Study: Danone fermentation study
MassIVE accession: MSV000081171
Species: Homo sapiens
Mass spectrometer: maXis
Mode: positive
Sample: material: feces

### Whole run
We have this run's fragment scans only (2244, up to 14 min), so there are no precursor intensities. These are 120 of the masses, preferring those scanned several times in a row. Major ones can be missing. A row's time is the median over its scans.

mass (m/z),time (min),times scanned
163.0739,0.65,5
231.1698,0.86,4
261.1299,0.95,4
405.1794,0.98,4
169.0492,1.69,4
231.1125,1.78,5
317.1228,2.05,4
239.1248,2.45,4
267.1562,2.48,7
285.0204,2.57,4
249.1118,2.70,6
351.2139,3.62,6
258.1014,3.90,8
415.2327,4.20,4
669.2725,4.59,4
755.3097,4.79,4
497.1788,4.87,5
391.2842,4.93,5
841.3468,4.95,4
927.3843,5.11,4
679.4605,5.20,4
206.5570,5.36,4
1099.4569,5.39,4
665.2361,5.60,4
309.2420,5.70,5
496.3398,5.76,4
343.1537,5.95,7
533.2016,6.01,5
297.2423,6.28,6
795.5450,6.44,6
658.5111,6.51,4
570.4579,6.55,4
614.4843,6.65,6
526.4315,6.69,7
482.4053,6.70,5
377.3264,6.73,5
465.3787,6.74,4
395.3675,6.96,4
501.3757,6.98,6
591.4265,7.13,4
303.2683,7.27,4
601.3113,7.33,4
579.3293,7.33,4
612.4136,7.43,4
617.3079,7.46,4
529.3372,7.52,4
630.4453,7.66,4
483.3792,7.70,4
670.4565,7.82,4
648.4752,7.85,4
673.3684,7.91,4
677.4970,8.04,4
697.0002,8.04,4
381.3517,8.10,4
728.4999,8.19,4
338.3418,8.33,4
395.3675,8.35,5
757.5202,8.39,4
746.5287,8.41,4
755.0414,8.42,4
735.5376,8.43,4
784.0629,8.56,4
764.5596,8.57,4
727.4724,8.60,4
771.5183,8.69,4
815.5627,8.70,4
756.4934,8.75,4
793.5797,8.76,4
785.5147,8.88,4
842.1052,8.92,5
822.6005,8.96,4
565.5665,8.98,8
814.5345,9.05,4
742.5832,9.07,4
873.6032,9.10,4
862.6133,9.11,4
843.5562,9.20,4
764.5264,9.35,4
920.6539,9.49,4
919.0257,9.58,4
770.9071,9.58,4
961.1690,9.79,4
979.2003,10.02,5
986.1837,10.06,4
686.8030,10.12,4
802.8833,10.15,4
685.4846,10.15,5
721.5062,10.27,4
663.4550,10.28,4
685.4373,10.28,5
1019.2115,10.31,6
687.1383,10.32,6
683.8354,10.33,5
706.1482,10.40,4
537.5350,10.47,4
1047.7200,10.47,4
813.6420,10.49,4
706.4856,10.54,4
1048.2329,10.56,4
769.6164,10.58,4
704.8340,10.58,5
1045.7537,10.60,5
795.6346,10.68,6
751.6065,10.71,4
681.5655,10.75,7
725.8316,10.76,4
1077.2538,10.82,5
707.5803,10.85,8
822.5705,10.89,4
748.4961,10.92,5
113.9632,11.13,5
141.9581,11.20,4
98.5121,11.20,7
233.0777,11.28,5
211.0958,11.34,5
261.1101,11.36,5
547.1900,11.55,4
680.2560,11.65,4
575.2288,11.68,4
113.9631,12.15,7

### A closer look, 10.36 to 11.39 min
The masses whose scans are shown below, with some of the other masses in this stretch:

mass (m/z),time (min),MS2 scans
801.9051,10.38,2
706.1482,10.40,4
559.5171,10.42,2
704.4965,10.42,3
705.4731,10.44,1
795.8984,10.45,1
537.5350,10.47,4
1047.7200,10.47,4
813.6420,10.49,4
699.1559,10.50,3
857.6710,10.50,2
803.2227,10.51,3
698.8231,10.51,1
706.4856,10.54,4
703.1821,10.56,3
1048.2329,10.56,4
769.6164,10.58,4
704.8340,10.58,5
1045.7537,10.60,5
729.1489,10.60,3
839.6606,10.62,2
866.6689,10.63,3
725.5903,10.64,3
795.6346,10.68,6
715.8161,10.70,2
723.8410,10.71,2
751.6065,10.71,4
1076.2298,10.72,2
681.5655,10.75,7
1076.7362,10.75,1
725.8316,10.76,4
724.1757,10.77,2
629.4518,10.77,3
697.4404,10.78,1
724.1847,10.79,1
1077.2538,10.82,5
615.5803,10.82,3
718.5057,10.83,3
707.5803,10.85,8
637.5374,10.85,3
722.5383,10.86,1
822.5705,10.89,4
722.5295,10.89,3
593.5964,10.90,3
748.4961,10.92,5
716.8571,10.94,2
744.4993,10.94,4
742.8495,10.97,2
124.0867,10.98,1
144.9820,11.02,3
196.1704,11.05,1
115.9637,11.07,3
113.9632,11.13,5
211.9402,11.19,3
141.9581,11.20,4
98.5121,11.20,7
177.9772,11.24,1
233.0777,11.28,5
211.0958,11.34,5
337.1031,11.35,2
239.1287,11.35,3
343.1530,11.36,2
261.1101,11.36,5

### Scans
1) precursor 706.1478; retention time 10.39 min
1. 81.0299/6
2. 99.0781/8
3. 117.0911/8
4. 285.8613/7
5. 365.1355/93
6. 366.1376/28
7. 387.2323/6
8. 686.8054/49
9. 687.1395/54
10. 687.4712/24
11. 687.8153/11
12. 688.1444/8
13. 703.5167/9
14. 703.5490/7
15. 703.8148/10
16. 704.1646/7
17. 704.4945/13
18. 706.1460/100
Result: Small ions: 117.0911 C6H13O2+. Formula: undetermined. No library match.

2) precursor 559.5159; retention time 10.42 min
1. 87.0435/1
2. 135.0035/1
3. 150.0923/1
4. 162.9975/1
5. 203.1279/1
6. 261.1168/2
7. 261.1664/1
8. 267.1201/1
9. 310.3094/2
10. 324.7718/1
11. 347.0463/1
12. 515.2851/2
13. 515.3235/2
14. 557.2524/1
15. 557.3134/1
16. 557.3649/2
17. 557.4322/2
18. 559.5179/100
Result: Best ion formula, uncertain: C34H68N2NaO2+. Another ion of the same compound would help confirm this.

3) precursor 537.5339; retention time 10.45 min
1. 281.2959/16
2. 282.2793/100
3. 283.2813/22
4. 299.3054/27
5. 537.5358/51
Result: Tentatively N-[2-(hexadecanoylamino)ethyl]hexadecanamide, CCCCCCCCCCCCCCCC(=O)NCCNC(=O)CCCCCCCCCCCCCCC or a related isomer (C34H68N2O2, [M+H]+). Class: Fatty Acyls.
Annotated peaks:
- 281.2959: C18H37N2+
- 282.2793: C18H36NO+
- 299.3054: C18H39N2O+
- 537.5358: C34H69N2O2+ (precursor)

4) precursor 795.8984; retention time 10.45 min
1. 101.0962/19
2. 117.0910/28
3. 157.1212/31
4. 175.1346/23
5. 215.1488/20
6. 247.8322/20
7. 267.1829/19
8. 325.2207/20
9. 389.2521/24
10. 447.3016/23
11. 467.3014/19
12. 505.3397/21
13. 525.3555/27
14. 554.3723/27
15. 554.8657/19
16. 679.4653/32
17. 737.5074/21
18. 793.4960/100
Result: Small ions: 117.0910 C6H13O2+, 101.0962 C6H13O+. Formula: undetermined. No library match.

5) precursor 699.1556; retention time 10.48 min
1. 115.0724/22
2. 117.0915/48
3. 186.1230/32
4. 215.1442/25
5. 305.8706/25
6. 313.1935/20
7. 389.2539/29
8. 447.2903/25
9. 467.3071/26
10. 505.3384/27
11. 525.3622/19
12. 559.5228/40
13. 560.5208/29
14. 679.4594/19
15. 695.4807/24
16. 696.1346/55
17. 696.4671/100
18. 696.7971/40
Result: Small ions: 117.0915 C6H13O2+. Formula: undetermined. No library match.

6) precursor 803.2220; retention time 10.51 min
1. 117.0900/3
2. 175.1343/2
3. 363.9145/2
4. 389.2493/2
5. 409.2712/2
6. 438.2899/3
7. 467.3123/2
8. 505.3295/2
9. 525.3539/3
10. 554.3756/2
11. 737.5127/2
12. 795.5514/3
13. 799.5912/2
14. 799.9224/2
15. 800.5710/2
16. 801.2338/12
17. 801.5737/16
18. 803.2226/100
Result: Best ion formula, uncertain: C34H43O22+. Another ion of the same compound would help confirm this.

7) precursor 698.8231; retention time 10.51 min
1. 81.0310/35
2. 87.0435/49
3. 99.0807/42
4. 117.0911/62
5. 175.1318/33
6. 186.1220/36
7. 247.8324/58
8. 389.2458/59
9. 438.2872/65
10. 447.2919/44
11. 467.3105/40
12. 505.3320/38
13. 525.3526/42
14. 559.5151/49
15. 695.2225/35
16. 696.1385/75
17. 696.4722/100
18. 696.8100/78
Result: Small ions: 117.0911 C6H13O2+, 99.0807 C6H11O+, 87.0435 C4H7O2+. Formula: undetermined. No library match.

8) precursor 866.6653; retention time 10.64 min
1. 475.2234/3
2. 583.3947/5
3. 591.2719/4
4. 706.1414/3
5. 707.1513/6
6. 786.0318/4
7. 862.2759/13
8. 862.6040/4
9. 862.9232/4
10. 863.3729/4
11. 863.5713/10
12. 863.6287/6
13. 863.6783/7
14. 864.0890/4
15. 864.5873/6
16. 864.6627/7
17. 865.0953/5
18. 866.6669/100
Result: Best ion formula, uncertain: C48H93NNaO10+. Another ion of the same compound would help confirm this.

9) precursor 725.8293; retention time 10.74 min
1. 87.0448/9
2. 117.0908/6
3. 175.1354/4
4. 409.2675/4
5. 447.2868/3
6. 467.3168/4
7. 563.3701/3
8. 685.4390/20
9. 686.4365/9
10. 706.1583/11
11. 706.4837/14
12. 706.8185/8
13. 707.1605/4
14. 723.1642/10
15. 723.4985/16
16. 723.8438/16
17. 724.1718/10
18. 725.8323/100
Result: Small ions: 87.0448 C4H7O2+. Formula: undetermined. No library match.

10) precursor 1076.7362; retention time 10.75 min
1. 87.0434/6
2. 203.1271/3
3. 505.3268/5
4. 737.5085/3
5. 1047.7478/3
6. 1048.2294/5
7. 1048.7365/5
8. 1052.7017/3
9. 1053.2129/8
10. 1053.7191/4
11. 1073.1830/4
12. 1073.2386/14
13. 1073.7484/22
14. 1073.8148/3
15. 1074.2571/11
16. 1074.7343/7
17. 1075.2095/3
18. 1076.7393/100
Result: Neutral losses: CO to 1048.7365. Small ions: 87.0434 C4H7O2+. Formula: undetermined. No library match.

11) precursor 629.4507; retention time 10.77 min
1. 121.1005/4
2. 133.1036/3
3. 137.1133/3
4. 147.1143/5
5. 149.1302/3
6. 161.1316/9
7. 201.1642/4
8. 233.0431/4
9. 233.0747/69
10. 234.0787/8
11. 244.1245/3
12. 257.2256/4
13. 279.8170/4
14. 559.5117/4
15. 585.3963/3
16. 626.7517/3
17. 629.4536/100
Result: Best ion formula, uncertain: C37H61N2O6+. This scan alone may not settle the call.

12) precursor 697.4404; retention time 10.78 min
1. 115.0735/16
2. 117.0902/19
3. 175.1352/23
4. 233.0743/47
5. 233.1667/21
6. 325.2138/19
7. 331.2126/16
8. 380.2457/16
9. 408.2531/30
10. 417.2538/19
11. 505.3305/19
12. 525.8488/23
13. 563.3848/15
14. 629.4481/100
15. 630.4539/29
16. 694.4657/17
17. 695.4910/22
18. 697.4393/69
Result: Best ion formula, uncertain: C38H62N2NaO8+. Another ion of the same compound would help confirm this.
Annotated peaks:
- 117.0902: C6H13O2+
- 175.1352: C12H17N+•
- 233.0743: C6H14N2NaO6+
- 325.2138: C20H30NaO2+
- 408.2531: C26H34NO3+
- 505.3305: C31H46NaO4+
- 563.3848: C35H51N2O4+
- 697.4393: C38H62N2NaO8+ (precursor)

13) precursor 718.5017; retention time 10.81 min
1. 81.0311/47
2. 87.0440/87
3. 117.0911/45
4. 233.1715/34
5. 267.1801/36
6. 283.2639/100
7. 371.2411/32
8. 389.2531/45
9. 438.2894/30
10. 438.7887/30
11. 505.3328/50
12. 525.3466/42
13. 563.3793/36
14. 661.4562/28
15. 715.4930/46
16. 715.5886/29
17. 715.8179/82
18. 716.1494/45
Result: Small ions: 117.0911 C6H13O2+, 87.0440 C4H7O2+. Formula: undetermined. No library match.

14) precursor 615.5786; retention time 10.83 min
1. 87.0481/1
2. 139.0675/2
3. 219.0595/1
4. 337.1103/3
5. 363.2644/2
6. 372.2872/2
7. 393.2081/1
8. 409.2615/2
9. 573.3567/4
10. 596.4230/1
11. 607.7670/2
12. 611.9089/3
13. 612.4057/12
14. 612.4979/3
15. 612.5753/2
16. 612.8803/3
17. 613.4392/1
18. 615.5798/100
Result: Best ion formula, uncertain: C38H76N2NaO2+. Another ion of the same compound would help confirm this.

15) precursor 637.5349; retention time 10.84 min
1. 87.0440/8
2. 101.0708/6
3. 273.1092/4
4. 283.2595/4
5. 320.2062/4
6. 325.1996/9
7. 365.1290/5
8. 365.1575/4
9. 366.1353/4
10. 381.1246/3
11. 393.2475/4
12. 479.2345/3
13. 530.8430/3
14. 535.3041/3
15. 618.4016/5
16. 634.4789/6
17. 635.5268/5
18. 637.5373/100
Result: Reads as inorganic or metal-containing ion. This scan alone may not settle the call.

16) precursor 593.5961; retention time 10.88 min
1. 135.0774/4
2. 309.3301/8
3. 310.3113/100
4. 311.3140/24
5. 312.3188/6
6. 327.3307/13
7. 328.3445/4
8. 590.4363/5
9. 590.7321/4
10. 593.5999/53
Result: Tentatively CCCCCCCCCCCCCCCCCC(=O)NCCNC(=O)CCCCCCCCCCCCCCCCC or a related isomer (C38H76N2O2, [M+H]+). This scan alone may not settle the call.
Annotated peaks:
- 310.3113: C20H40NO+
- 593.5999: C38H77N2O2+ (precursor)

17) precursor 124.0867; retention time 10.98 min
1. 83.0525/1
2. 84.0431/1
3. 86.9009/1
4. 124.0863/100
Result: Ion C6H10N3+, likely [M+H]+ of C6H9N3; structure open.

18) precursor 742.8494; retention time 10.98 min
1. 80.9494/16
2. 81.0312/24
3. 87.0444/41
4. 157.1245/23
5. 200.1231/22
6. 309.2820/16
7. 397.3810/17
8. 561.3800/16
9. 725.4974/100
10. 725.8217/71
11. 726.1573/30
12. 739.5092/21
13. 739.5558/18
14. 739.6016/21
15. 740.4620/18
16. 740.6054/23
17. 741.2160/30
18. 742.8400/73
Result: Neutral losses: NH3 to 725.8217. Small ions: 87.0444 C4H7O2+. Formula: undetermined. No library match.

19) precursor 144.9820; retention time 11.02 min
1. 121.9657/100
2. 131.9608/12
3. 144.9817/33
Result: Reads as inorganic or metal-containing ion.

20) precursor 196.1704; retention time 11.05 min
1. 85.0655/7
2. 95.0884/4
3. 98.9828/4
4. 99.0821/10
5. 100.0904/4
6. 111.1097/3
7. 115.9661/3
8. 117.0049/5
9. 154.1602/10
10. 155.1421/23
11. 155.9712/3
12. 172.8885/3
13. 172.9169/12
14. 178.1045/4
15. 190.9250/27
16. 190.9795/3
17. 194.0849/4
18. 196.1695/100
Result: The ion is C12H22NO+. This scan alone may not settle the call.

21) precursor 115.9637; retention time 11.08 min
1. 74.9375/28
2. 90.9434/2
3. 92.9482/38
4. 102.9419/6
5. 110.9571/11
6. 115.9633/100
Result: Reads as inorganic or metal-containing ion.

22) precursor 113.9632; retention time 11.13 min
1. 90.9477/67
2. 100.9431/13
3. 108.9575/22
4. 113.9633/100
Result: Reads as inorganic or metal-containing ion.

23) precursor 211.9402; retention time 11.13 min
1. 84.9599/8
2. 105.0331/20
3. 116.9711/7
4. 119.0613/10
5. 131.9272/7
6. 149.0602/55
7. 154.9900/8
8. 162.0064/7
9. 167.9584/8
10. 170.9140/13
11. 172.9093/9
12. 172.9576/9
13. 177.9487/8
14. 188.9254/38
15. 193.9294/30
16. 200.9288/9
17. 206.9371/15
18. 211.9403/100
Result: Reads as inorganic or metal-containing ion.

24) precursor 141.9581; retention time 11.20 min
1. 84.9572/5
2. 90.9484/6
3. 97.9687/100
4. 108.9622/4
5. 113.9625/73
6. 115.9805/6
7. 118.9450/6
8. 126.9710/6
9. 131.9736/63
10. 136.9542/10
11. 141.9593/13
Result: Reads as inorganic or metal-containing ion.

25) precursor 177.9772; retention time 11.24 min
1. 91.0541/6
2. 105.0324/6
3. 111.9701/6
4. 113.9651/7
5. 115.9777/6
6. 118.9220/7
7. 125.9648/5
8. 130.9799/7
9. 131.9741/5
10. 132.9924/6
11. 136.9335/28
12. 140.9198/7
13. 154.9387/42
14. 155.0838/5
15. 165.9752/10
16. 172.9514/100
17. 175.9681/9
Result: Reads as inorganic or metal-containing ion.

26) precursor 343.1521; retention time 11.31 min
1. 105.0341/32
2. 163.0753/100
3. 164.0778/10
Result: Tentatively Di(propylene glycol) dibenzoate, CC(COCC(C)OC(=O)c1ccccc1)OC(=O)c1ccccc1 or a related isomer (C20H22O5, [M+H]+). This scan alone may not settle the call.
Chance of each structure for C20H22O5 [M+H]+:
- 47% Di(propylene glycol) dibenzoate, CC(COCC(C)OC(=O)c1ccccc1)OC(=O)c1ccccc1
- 7% 2-(2-benzoyloxypropoxy)propyl benzoate, CC(COC(=O)c1ccccc1)OCC(C)OC(=O)c1ccccc1
- 5% 3-(3-benzoyloxypropoxy)propyl benzoate, O=C(OCCCOCCCOC(=O)c1ccccc1)c1ccccc1
- 41% none of these
Annotated peaks:
- 105.0341: C7H5O+
- 163.0753: C10H11O2+

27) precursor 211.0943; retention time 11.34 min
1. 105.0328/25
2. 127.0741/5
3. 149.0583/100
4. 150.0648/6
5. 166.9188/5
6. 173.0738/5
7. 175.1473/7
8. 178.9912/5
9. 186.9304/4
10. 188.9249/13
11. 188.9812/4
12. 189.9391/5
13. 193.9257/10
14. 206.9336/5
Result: Best ion formula, uncertain: C9H16NaO4+. This spectrum alone may not be enough to confirm it.

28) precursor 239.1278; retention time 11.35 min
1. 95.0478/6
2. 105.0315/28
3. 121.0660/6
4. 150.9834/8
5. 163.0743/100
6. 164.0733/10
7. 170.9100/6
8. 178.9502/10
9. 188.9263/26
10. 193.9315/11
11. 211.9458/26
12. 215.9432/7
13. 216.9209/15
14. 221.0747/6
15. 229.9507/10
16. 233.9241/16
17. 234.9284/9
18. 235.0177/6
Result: Best ion formula, uncertain: C13H19O4+. Some main peaks are unassigned, so the spectrum may be mixed.

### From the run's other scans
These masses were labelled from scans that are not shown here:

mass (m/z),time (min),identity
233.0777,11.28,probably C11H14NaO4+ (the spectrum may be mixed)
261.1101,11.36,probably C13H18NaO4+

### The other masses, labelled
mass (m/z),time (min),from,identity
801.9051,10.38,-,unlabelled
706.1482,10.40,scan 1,unlabelled
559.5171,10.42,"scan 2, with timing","probably [M+Na]+ of the molecule that gives 537.5350 (tentatively N-[2-(hexadecanoylamino)ethyl]hexadecanamide or an isomer), usually a lab contaminant"
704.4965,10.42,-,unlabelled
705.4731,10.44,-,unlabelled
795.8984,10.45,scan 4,unlabelled
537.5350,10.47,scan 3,"tentatively N-[2-(hexadecanoylamino)ethyl]hexadecanamide or an isomer, C34H68N2O2 [M+H]+, usually a lab contaminant"
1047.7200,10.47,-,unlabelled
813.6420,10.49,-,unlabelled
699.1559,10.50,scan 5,unlabelled
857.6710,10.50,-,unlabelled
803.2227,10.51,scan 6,tentatively C34H43O22+
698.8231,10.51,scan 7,unlabelled
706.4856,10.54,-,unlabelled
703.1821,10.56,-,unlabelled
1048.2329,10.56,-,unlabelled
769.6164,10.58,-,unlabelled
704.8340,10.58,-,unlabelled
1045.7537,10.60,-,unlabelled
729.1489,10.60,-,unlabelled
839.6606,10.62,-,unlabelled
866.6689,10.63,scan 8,tentatively C48H93NNaO10+
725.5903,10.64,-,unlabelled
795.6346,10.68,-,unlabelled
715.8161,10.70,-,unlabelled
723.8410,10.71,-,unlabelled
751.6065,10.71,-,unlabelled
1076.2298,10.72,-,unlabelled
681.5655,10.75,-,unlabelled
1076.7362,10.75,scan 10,unlabelled
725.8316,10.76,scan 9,unlabelled
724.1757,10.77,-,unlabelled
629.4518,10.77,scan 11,tentatively C37H61N2O6+
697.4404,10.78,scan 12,tentatively C38H62N2NaO8+
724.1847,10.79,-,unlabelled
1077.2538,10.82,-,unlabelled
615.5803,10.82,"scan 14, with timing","probably [M+Na]+ of the molecule that gives 593.5964 (C38H76N2O2), usually a lab contaminant"
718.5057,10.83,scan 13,unlabelled
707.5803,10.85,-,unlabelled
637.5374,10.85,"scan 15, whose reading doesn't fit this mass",unlabelled
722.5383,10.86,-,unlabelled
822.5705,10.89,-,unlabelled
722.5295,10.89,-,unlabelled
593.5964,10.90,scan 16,"tentatively CCCCCCCCCCCCCCCCCC(=O)NCCNC(=O)CCCCCCCCCCCCCCCCC or an isomer, C38H76N2O2 [M+H]+, usually a lab contaminant"
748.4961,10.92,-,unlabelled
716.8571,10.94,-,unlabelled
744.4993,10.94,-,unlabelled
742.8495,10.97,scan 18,unlabelled
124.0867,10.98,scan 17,probably C6H9N3 [M+H]+
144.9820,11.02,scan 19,probably an inorganic or metal-containing ion
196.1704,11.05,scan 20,probably C12H22NO+
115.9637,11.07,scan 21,probably an inorganic or metal-containing ion
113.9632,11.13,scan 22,probably an inorganic or metal-containing ion
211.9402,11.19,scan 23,probably an inorganic or metal-containing ion
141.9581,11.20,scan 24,probably an inorganic or metal-containing ion
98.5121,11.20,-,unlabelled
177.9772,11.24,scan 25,probably an inorganic or metal-containing ion
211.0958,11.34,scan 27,tentatively C9H16NaO4+
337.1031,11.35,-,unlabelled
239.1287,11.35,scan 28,tentatively C13H19O4+ (the spectrum may be mixed)
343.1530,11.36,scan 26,"tentatively Di(propylene glycol) dibenzoate or an isomer, C20H22O5 [M+H]+, usually a lab contaminant"

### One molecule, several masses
- At 10.47 min, 2 masses probably come from one molecule, tentatively N-[2-(hexadecanoylamino)ethyl]hexadecanamide or an isomer (C34H68N2O2), usually a lab contaminant: 537.5350 [M+H]+ and 559.5171 [M+Na]+.
- At 10.90 min, 2 masses probably come from one molecule, tentatively CCCCCCCCCCCCCCCCCC(=O)NCCNC(=O)CCCCCCCCCCCCCCCCC or an isomer (C38H76N2O2), usually a lab contaminant: 593.5964 [M+H]+ and 615.5803 [M+Na]+.